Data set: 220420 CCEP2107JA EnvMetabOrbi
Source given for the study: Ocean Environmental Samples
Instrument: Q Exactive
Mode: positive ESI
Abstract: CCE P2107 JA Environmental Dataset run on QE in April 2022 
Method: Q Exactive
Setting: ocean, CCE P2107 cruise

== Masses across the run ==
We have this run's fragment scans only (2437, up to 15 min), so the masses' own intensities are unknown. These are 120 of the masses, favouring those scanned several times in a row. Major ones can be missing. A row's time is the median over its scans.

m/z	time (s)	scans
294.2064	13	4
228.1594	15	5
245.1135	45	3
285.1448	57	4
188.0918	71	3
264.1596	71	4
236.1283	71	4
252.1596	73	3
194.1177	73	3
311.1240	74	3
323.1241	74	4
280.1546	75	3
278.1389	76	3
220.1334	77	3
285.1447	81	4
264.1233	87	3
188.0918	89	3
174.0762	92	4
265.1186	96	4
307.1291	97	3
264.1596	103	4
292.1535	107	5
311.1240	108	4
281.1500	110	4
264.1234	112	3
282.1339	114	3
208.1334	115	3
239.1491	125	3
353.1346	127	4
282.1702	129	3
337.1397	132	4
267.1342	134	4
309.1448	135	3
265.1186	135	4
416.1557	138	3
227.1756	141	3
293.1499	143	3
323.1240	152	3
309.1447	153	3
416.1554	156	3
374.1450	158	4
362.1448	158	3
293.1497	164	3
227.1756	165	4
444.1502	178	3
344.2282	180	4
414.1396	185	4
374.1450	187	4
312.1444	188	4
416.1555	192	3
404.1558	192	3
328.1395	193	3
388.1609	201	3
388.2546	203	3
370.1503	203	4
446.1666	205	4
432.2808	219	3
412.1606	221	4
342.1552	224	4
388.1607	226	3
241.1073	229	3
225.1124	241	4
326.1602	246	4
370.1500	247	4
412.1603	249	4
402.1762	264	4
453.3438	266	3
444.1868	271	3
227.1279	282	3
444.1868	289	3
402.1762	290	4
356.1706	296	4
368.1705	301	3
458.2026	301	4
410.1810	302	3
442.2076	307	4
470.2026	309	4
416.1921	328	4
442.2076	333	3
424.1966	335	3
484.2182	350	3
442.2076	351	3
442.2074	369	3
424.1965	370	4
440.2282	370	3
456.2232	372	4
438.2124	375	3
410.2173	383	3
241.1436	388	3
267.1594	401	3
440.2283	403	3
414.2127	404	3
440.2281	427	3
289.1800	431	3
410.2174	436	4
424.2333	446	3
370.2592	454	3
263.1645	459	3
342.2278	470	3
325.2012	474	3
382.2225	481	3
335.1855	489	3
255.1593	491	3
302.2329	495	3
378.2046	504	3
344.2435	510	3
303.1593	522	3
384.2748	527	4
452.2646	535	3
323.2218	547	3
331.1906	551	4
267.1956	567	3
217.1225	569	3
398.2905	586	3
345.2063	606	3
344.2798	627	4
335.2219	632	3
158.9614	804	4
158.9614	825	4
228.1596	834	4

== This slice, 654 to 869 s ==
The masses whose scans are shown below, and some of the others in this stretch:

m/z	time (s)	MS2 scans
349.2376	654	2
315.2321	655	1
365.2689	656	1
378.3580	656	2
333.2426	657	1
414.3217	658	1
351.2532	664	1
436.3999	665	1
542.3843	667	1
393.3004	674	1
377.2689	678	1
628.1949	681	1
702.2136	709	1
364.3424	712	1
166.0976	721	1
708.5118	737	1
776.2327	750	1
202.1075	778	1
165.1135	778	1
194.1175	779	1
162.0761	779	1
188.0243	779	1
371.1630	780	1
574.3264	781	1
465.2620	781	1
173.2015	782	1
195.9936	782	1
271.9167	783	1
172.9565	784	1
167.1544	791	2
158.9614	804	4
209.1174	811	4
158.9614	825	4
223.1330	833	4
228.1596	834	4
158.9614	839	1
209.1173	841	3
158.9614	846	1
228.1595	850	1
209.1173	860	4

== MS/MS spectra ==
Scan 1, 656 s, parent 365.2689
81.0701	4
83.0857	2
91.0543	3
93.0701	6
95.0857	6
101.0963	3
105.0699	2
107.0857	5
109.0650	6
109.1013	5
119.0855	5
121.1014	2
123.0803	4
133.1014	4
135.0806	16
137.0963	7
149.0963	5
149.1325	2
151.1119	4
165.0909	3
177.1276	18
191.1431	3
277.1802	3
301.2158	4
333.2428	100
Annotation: The ion is C22H37O4+.
Peak assignments: 93.0701 = C7H9+ | 95.0857 = C7H11+ | 107.0857 = C8H11+ | 109.0650 = C7H9O+ | 109.1013 = C8H13+ | 119.0855 = C9H11+ | 123.0803 = C8H11O+ | 135.0806 = C9H11O+ | 137.0963 = C9H13O+ | 149.0963 = C10H13O+ | 177.1276 = C12H17O+ | 301.2158 = C20H29O2+ | 333.2428 = C21H33O3+ (CH4O lost)

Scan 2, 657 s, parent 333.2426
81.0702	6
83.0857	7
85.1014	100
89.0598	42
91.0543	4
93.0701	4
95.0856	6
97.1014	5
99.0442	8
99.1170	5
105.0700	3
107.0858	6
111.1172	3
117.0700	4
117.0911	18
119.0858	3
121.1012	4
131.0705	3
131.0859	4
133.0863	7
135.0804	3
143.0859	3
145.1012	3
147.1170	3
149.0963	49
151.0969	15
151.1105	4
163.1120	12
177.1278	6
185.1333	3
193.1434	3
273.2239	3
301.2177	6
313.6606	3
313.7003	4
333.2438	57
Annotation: The ion is C21H33O3+.
Peak assignments: 81.0702 = C6H9+ | 83.0857 = C6H11+ | 85.1014 = C6H13+ | 91.0543 = C7H7+ | 93.0701 = C7H9+ | 95.0856 = C7H11+ | 97.1014 = C7H13+ | 99.0442 = C5H7O2+ | 99.1170 = C7H15+ | 107.0858 = C8H11+ | 117.0911 = C6H13O2+ | 149.0963 = C10H13O+ | 163.1120 = C11H15O+ | 177.1278 = C12H17O+ | 333.2438 = precursor

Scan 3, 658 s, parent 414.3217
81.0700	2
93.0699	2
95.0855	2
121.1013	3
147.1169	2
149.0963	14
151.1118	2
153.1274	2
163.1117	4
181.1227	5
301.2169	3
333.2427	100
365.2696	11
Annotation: The ion is C23H44NO5+.
Peak assignments: 149.0963 = C10H13O+ | 181.1227 = C11H17O2+ | 333.2427 = C21H33O3+ | 365.2696 = C22H37O4+

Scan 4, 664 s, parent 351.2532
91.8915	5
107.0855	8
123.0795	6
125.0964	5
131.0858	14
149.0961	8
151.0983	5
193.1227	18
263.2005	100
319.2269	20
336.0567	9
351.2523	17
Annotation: Ion formula probably C21H35O4+.
Structure candidates for C21H34O4 [M+H]+, most likely first: CCCC(=O)OC(OC(=O)CCC)C1CC=C(CCC=C(C)C)CC1 (28%) | CCCC(=O)OC(C)C(C)(C(=O)O)C1CC=C(CCC=C(C)C)CC1 (3%) | something else (69%)
Peak assignments: 107.0855 = C8H11+ | 125.0964 = C8H13O+ | 131.0858 = C10H11+ | 149.0961 = C10H13O+ | 193.1227 = C12H17O2+ | 263.2005 = C17H27O2+ (C4H8O2 lost) | 319.2269 = C20H31O3+ (CH4O lost) | 351.2523 = precursor

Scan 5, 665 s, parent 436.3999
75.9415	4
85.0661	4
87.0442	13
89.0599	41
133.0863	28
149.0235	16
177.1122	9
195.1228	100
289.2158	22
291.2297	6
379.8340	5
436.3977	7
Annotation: Likely formula C24H50O5 ([M+NH4]+, ion C24H54NO5+).
Structure candidates for C24H50O5 [M+NH4]+, most likely first: 2-[2-[2-(2-hexadecoxyethoxy)ethoxy]ethoxy]ethanol, CCCCCCCCCCCCCCCCOCCOCCOCCOCCO (51%) | something else (49%)
Peak assignments: 87.0442 = C4H7O2+ | 195.1228 = C8H19O5+ | 436.3977 = precursor

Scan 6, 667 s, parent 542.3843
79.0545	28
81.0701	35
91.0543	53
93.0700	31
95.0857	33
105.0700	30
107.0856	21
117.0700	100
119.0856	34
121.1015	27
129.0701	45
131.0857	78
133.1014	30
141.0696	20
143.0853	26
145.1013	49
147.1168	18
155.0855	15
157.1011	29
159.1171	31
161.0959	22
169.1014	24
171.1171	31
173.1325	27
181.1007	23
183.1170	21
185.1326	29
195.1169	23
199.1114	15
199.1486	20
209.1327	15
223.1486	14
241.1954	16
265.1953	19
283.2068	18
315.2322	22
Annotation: Ion formula probably C33H52NO5+.
Peak assignments: 79.0545 = C6H7+ | 81.0701 = C6H9+ | 91.0543 = C7H7+ | 93.0700 = C7H9+ | 95.0857 = C7H11+ | 105.0700 = C8H9+ | 107.0856 = C8H11+ | 117.0700 = C9H9+ | 119.0856 = C9H11+ | 129.0701 = C10H9+ | 131.0857 = C10H11+ | 141.0696 = C11H9+ | 143.0853 = C11H11+ | 147.1168 = C11H15+ | 155.0855 = C12H11+ | 157.1011 = C12H13+ | 159.1171 = C12H15+ | 161.0959 = C11H13O+ | 169.1014 = C13H13+ | 171.1171 = C13H15+ | 173.1325 = C13H17+ | 181.1007 = C14H13+ | 183.1170 = C14H15+ | 185.1326 = C14H17+ | 195.1169 = C15H15+ | 199.1114 = C14H15O+ | 199.1486 = C15H19+ | 209.1327 = C16H17+ | 223.1486 = C17H19+ | 241.1954 = C18H25+ | 265.1953 = C20H25+ | 283.2068 = C20H27O+ | 315.2322 = C21H31O2+

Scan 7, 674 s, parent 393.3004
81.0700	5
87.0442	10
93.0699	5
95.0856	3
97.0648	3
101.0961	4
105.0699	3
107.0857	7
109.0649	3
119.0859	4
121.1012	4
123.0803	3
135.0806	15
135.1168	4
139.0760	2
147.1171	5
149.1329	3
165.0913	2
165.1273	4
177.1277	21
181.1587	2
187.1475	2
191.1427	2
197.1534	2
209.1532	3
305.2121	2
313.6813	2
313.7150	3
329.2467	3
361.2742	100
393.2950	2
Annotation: The ion is C24H41O4+.
Peak assignments: 81.0700 = C6H9+ | 87.0442 = C4H7O2+ | 93.0699 = C7H9+ | 107.0857 = C8H11+ | 135.0806 = C9H11O+ | 147.1171 = C11H15+ | 165.1273 = C11H17O+ | 177.1277 = C12H17O+ | 361.2742 = C23H37O3+ (CH4O lost)

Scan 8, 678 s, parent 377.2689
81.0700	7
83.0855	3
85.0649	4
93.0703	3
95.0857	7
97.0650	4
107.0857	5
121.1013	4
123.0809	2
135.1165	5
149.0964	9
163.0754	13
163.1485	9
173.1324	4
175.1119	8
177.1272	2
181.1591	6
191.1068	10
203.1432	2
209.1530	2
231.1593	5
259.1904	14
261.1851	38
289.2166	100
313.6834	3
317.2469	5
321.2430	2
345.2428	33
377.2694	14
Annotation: Likely formula C23H36O4 ([M+H]+, ion C23H37O4+).
Peak assignments: 81.0700 = C6H9+ | 85.0649 = C5H9O+ | 95.0857 = C7H11+ | 107.0857 = C8H11+ | 135.1165 = C10H15+ | 149.0964 = C10H13O+ | 163.0754 = C10H11O2+ | 163.1485 = C12H19+ | 175.1119 = C12H15O+ | 181.1591 = C12H21O+ | 191.1068 = C12H15O2+ | 231.1593 = C12H23O4+ | 259.1904 = C14H27O4+ | 261.1851 = C17H25O2+ | 289.2166 = C19H29O2+ (C4H8O2 lost) | 317.2469 = C21H33O2+ (C2H4O2 lost) | 345.2428 = C22H33O3+ (CH4O lost) | 377.2694 = precursor

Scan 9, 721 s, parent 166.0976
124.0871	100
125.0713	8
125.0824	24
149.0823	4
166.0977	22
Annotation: Likely formula C8H11N3O ([M+H]+, ion C8H12N3O+). Class: Organonitrogen compounds.
Structure candidates for C8H11N3O [M+H]+, most likely first: N-(2,5-dimethylpyrimidin-4-yl)acetamide, CC(=O)Nc1nc(C)ncc1C (in silico) (8%) | N-(2,6-dimethylpyrimidin-4-yl)acetamide, CC(=O)Nc1cc(C)nc(C)n1 (in silico) (6%) | N-(4,6-dimethylpyrimidin-2-yl)acetamide, CC(=O)Nc1nc(C)cc(C)n1 (6%) | something else (80%)
Peak assignments: 124.0871 = C6H10N3+ (C2H2O lost) | 125.0713 = C6H9N2O+ (C2H3N lost) | 166.0977 = precursor

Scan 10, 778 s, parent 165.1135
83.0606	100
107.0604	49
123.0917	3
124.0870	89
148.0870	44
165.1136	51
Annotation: The ion is C8H13N4+.
Peak assignments: 83.0606 = C4H7N2+ (C4H6N2 lost) | 107.0604 = C6H7N2+ (C2H6N2 lost) | 124.0870 = C6H10N3+ (C2H3N lost) | 148.0870 = C8H10N3+ (NH3 lost) | 165.1136 = precursor

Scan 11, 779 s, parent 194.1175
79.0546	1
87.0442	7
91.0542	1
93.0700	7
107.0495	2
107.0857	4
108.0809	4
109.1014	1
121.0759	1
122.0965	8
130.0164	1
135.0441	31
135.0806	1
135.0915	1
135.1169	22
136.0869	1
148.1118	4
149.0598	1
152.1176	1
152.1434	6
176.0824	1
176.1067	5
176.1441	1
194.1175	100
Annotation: Likely formula C11H15NO2 ([M+H]+, ion C11H16NO2+).
Peak assignments: 87.0442 = C4H7O2+ | 93.0700 = C7H9+ | 107.0495 = C7H7O+ (C4H9NO lost) | 107.0857 = C8H11+ (C3H5NO2 lost) | 108.0809 = C7H10N+ (C4H6O2 lost) | 122.0965 = C8H12N+ (C3H4O2 lost) | 135.0441 = C8H7O2+ (C3H9N lost) | 135.1169 = C10H15+ (CHNO2 lost) | 148.1118 = C10H14N+ (CH2O2 lost) | 176.1067 = C11H14NO+ (H2O lost) | 194.1175 = precursor

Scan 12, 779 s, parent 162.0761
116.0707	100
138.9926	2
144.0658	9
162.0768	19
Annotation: Likely formula C6H11NO4 ([M+H]+, ion C6H12NO4+).
Peak assignments: 116.0707 = C5H10NO2+ (CH2O2 lost) | 144.0658 = C6H10NO3+ (H2O lost) | 162.0768 = precursor

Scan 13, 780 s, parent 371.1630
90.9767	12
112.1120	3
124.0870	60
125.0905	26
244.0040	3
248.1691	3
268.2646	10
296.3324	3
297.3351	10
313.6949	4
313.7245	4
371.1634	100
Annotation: Small ions: 124.0870 C6H10N3+, 112.1120 C7H14N+.

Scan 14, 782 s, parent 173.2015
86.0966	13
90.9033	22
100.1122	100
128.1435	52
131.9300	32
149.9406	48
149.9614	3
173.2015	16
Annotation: Likely formula C10H24N2 ([M+H]+, ion C10H25N2+).
Peak assignments: 86.0966 = C5H12N+ (C5H13N lost) | 100.1122 = C6H14N+ (C4H11N lost) | 128.1435 = C8H18N+ (C2H7N lost) | 173.2015 = precursor

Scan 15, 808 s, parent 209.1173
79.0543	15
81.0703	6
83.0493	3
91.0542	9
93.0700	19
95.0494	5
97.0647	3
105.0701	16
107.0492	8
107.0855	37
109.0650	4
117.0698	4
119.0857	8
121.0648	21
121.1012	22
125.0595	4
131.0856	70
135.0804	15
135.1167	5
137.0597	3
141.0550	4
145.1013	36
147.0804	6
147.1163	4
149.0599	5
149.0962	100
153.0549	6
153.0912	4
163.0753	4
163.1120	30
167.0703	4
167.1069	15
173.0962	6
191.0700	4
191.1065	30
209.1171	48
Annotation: [M+H-H2O]+ of C12H18O4; a weak lead is 12-hydroxyjasmonic acid, O=C(O)CC1CCC(=O)C1CC=CCCO or something close to it.
Structure candidates for C12H18O4 [M+H-H2O]+, most likely first: 12-hydroxyjasmonic acid, O=C(O)CC1CCC(=O)C1CC=CCCO (11%) | 4'-hydroxyjasmonic acid, CC(O)C=CCC1C(=O)CCC1CC(=O)O (6%) | something else (83%)
Peak assignments: 79.0543 = C6H7+ | 81.0703 = C6H9+ | 91.0542 = C7H7+ | 93.0700 = C7H9+ | 95.0494 = C6H7O+ | 105.0701 = C8H9+ | 107.0492 = C7H7O+ | 107.0855 = C8H11+ | 109.0650 = C7H9O+ | 119.0857 = C9H11+ (C3H6O3 lost) | 121.0648 = C8H9O+ (C4H8O2 lost) | 125.0595 = C7H9O2+ (C5H8O lost) | 131.0856 = C10H11+ (C2H6O3 lost) | 135.0804 = C9H11O+ (C3H6O2 lost) | 135.1167 = C10H15+ (C2H2O3 lost) | 147.0804 = C10H11O+ (C2H6O2 lost) | 147.1163 = C11H15+ (CH2O3 lost) | 149.0599 = C9H9O2+ (C3H8O lost) | 149.0962 = C10H13O+ (C2H4O2 lost) | 153.0549 = C8H9O3+ (C4H8 lost) | 163.1120 = C11H15O+ (CH2O2 lost) | 167.0703 = C9H11O3+ (C3H6 lost) | 167.1069 = C10H15O2+ (C2H2O lost) | 173.0962 = C12H13O+ (2 H2O lost) | 191.1065 = C12H15O2+ (H2O lost) | 209.1171 = precursor

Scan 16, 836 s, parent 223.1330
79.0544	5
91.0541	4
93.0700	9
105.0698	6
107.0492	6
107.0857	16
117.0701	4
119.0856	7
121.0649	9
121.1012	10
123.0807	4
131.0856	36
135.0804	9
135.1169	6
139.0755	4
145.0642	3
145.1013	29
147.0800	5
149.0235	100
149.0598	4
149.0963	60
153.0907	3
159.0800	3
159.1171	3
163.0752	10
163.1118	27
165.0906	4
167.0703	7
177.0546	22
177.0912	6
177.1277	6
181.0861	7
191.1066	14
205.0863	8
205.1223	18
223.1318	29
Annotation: The ion is C13H19O3+.
Peak assignments: 79.0544 = C6H7+ | 91.0541 = C7H7+ | 93.0700 = C7H9+ | 105.0698 = C8H9+ | 107.0492 = C7H7O+ | 107.0857 = C8H11+ | 119.0856 = C9H11+ | 121.0649 = C8H9O+ | 131.0856 = C10H11+ (C3H8O3 lost) | 135.0804 = C9H11O+ (C4H8O2 lost) | 135.1169 = C10H15+ (C3H4O3 lost) | 147.0800 = C10H11O+ (C3H8O2 lost) | 149.0963 = C10H13O+ (C3H6O2 lost) | 163.0752 = C10H11O2+ (C3H8O lost) | 163.1118 = C11H15O+ (C2H4O2 lost) | 165.0906 = C10H13O2+ (C3H6O lost) | 167.0703 = C9H11O3+ (C4H8 lost) | 177.0912 = C11H13O2+ (C2H6O lost) | 177.1277 = C12H17O+ (CH2O2 lost) | 181.0861 = C10H13O3+ (C3H6 lost) | 191.1066 = C12H15O2+ (CH4O lost) | 205.1223 = C13H17O2+ (H2O lost) | 223.1318 = precursor

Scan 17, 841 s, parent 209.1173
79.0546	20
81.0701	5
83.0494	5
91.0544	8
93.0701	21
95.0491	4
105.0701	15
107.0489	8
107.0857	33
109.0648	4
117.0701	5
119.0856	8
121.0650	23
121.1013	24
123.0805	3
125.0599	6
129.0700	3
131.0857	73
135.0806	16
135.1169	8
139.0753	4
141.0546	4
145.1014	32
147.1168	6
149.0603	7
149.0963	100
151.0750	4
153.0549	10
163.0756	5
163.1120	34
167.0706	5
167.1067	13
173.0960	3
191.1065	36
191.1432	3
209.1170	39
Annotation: [M+H-H2O]+ of C12H18O4; a weak lead is 12-hydroxyjasmonic acid, O=C(O)CC1CCC(=O)C1CC=CCCO or something close to it.
Structure candidates for C12H18O4 [M+H-H2O]+, most likely first: 12-hydroxyjasmonic acid, O=C(O)CC1CCC(=O)C1CC=CCCO (11%) | 4'-hydroxyjasmonic acid, CC(O)C=CCC1C(=O)CCC1CC(=O)O (6%) | something else (83%)
Peak assignments: 79.0546 = C6H7+ | 81.0701 = C6H9+ | 83.0494 = C5H7O+ | 91.0544 = C7H7+ | 93.0701 = C7H9+ | 95.0491 = C6H7O+ | 105.0701 = C8H9+ | 107.0489 = C7H7O+ | 107.0857 = C8H11+ | 117.0701 = C9H9+ (C3H8O3 lost) | 119.0856 = C9H11+ (C3H6O3 lost) | 121.0650 = C8H9O+ (C4H8O2 lost) | 125.0599 = C7H9O2+ (C5H8O lost) | 131.0857 = C10H11+ (C2H6O3 lost) | 135.0806 = C9H11O+ (C3H6O2 lost) | 135.1169 = C10H15+ (C2H2O3 lost) | 139.0753 = C8H11O2+ (C4H6O lost) | 147.1168 = C11H15+ (CH2O3 lost) | 149.0603 = C9H9O2+ (C3H8O lost) | 149.0963 = C10H13O+ (C2H4O2 lost) | 153.0549 = C8H9O3+ (C4H8 lost) | 163.0756 = C10H11O2+ (C2H6O lost) | 163.1120 = C11H15O+ (CH2O2 lost) | 167.0706 = C9H11O3+ (C3H6 lost) | 167.1067 = C10H15O2+ (C2H2O lost) | 191.1065 = C12H15O2+ (H2O lost) | 209.1170 = precursor

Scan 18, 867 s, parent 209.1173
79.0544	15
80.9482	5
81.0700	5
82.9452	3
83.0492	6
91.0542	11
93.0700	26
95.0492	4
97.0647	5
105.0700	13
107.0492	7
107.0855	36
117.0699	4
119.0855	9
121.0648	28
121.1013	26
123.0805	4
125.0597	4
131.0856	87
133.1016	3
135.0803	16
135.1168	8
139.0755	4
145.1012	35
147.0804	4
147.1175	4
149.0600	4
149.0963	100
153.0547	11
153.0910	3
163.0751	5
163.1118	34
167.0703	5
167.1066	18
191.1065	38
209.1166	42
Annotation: [M+H-H2O]+ of C12H18O4; a weak lead is 12-hydroxyjasmonic acid, O=C(O)CC1CCC(=O)C1CC=CCCO or something close to it.
Structure candidates for C12H18O4 [M+H-H2O]+, most likely first: 12-hydroxyjasmonic acid, O=C(O)CC1CCC(=O)C1CC=CCCO (11%) | 4'-hydroxyjasmonic acid, CC(O)C=CCC1C(=O)CCC1CC(=O)O (6%) | something else (83%)
Peak assignments: 79.0544 = C6H7+ | 81.0700 = C6H9+ | 83.0492 = C5H7O+ | 91.0542 = C7H7+ | 93.0700 = C7H9+ | 95.0492 = C6H7O+ | 97.0647 = C6H9O+ | 105.0700 = C8H9+ | 107.0492 = C7H7O+ | 107.0855 = C8H11+ | 117.0699 = C9H9+ (C3H8O3 lost) | 119.0855 = C9H11+ (C3H6O3 lost) | 121.0648 = C8H9O+ (C4H8O2 lost) | 123.0805 = C8H11O+ (C4H6O2 lost) | 125.0597 = C7H9O2+ (C5H8O lost) | 131.0856 = C10H11+ (C2H6O3 lost) | 135.0803 = C9H11O+ (C3H6O2 lost) | 135.1168 = C10H15+ (C2H2O3 lost) | 139.0755 = C8H11O2+ (C4H6O lost) | 147.0804 = C10H11O+ (C2H6O2 lost) | 147.1175 = C11H15+ (CH2O3 lost) | 149.0600 = C9H9O2+ (C3H8O lost) | 149.0963 = C10H13O+ (C2H4O2 lost) | 153.0547 = C8H9O3+ (C4H8 lost) | 163.0751 = C10H11O2+ (C2H6O lost) | 163.1118 = C11H15O+ (CH2O2 lost) | 167.0703 = C9H11O3+ (C3H6 lost) | 167.1066 = C10H15O2+ (C2H2O lost) | 191.1065 = C12H15O2+ (H2O lost) | 209.1166 = precursor

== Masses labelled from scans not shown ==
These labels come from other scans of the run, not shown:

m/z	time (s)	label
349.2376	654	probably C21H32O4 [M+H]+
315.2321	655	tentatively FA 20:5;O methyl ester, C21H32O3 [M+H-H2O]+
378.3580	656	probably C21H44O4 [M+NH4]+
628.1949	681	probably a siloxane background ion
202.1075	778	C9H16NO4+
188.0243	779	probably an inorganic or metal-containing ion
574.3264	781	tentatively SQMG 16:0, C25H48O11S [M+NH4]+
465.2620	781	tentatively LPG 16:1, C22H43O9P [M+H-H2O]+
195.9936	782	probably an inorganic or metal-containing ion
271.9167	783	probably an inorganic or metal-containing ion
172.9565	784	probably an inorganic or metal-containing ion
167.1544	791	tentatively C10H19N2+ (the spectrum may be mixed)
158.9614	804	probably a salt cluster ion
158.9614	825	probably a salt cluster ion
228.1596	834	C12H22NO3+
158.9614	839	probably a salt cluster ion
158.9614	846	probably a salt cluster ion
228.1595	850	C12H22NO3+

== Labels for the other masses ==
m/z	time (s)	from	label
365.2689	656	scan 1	C22H37O4+
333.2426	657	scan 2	C21H33O3+
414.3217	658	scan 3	C23H44NO5+
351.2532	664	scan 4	tentatively C21H35O4+
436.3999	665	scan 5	probably C24H50O5 [M+NH4]+
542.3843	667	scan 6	tentatively C33H52NO5+
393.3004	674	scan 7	C24H41O4+
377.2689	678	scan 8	probably C23H36O4 [M+H]+
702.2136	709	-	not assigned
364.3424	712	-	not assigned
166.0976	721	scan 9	probably C8H11N3O [M+H]+
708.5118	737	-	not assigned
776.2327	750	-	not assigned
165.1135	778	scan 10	C8H13N4+
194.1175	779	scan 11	probably C11H15NO2 [M+H]+
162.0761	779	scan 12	probably C6H11NO4 [M+H]+
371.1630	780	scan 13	not assigned
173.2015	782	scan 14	probably C10H24N2 [M+H]+
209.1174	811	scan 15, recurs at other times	tentatively 12-hydroxyjasmonic acid or an isomer, C12H18O4 [M+H-H2O]+ (perhaps background, or a peak's tail)
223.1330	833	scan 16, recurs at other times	C13H19O3+ (perhaps background, or a peak's tail)
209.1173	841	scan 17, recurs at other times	tentatively 12-hydroxyjasmonic acid or an isomer, C12H18O4 [M+H-H2O]+ (perhaps background, or a peak's tail)
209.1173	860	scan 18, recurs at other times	tentatively 12-hydroxyjasmonic acid or an isomer, C12H18O4 [M+H-H2O]+ (perhaps background, or a peak's tail)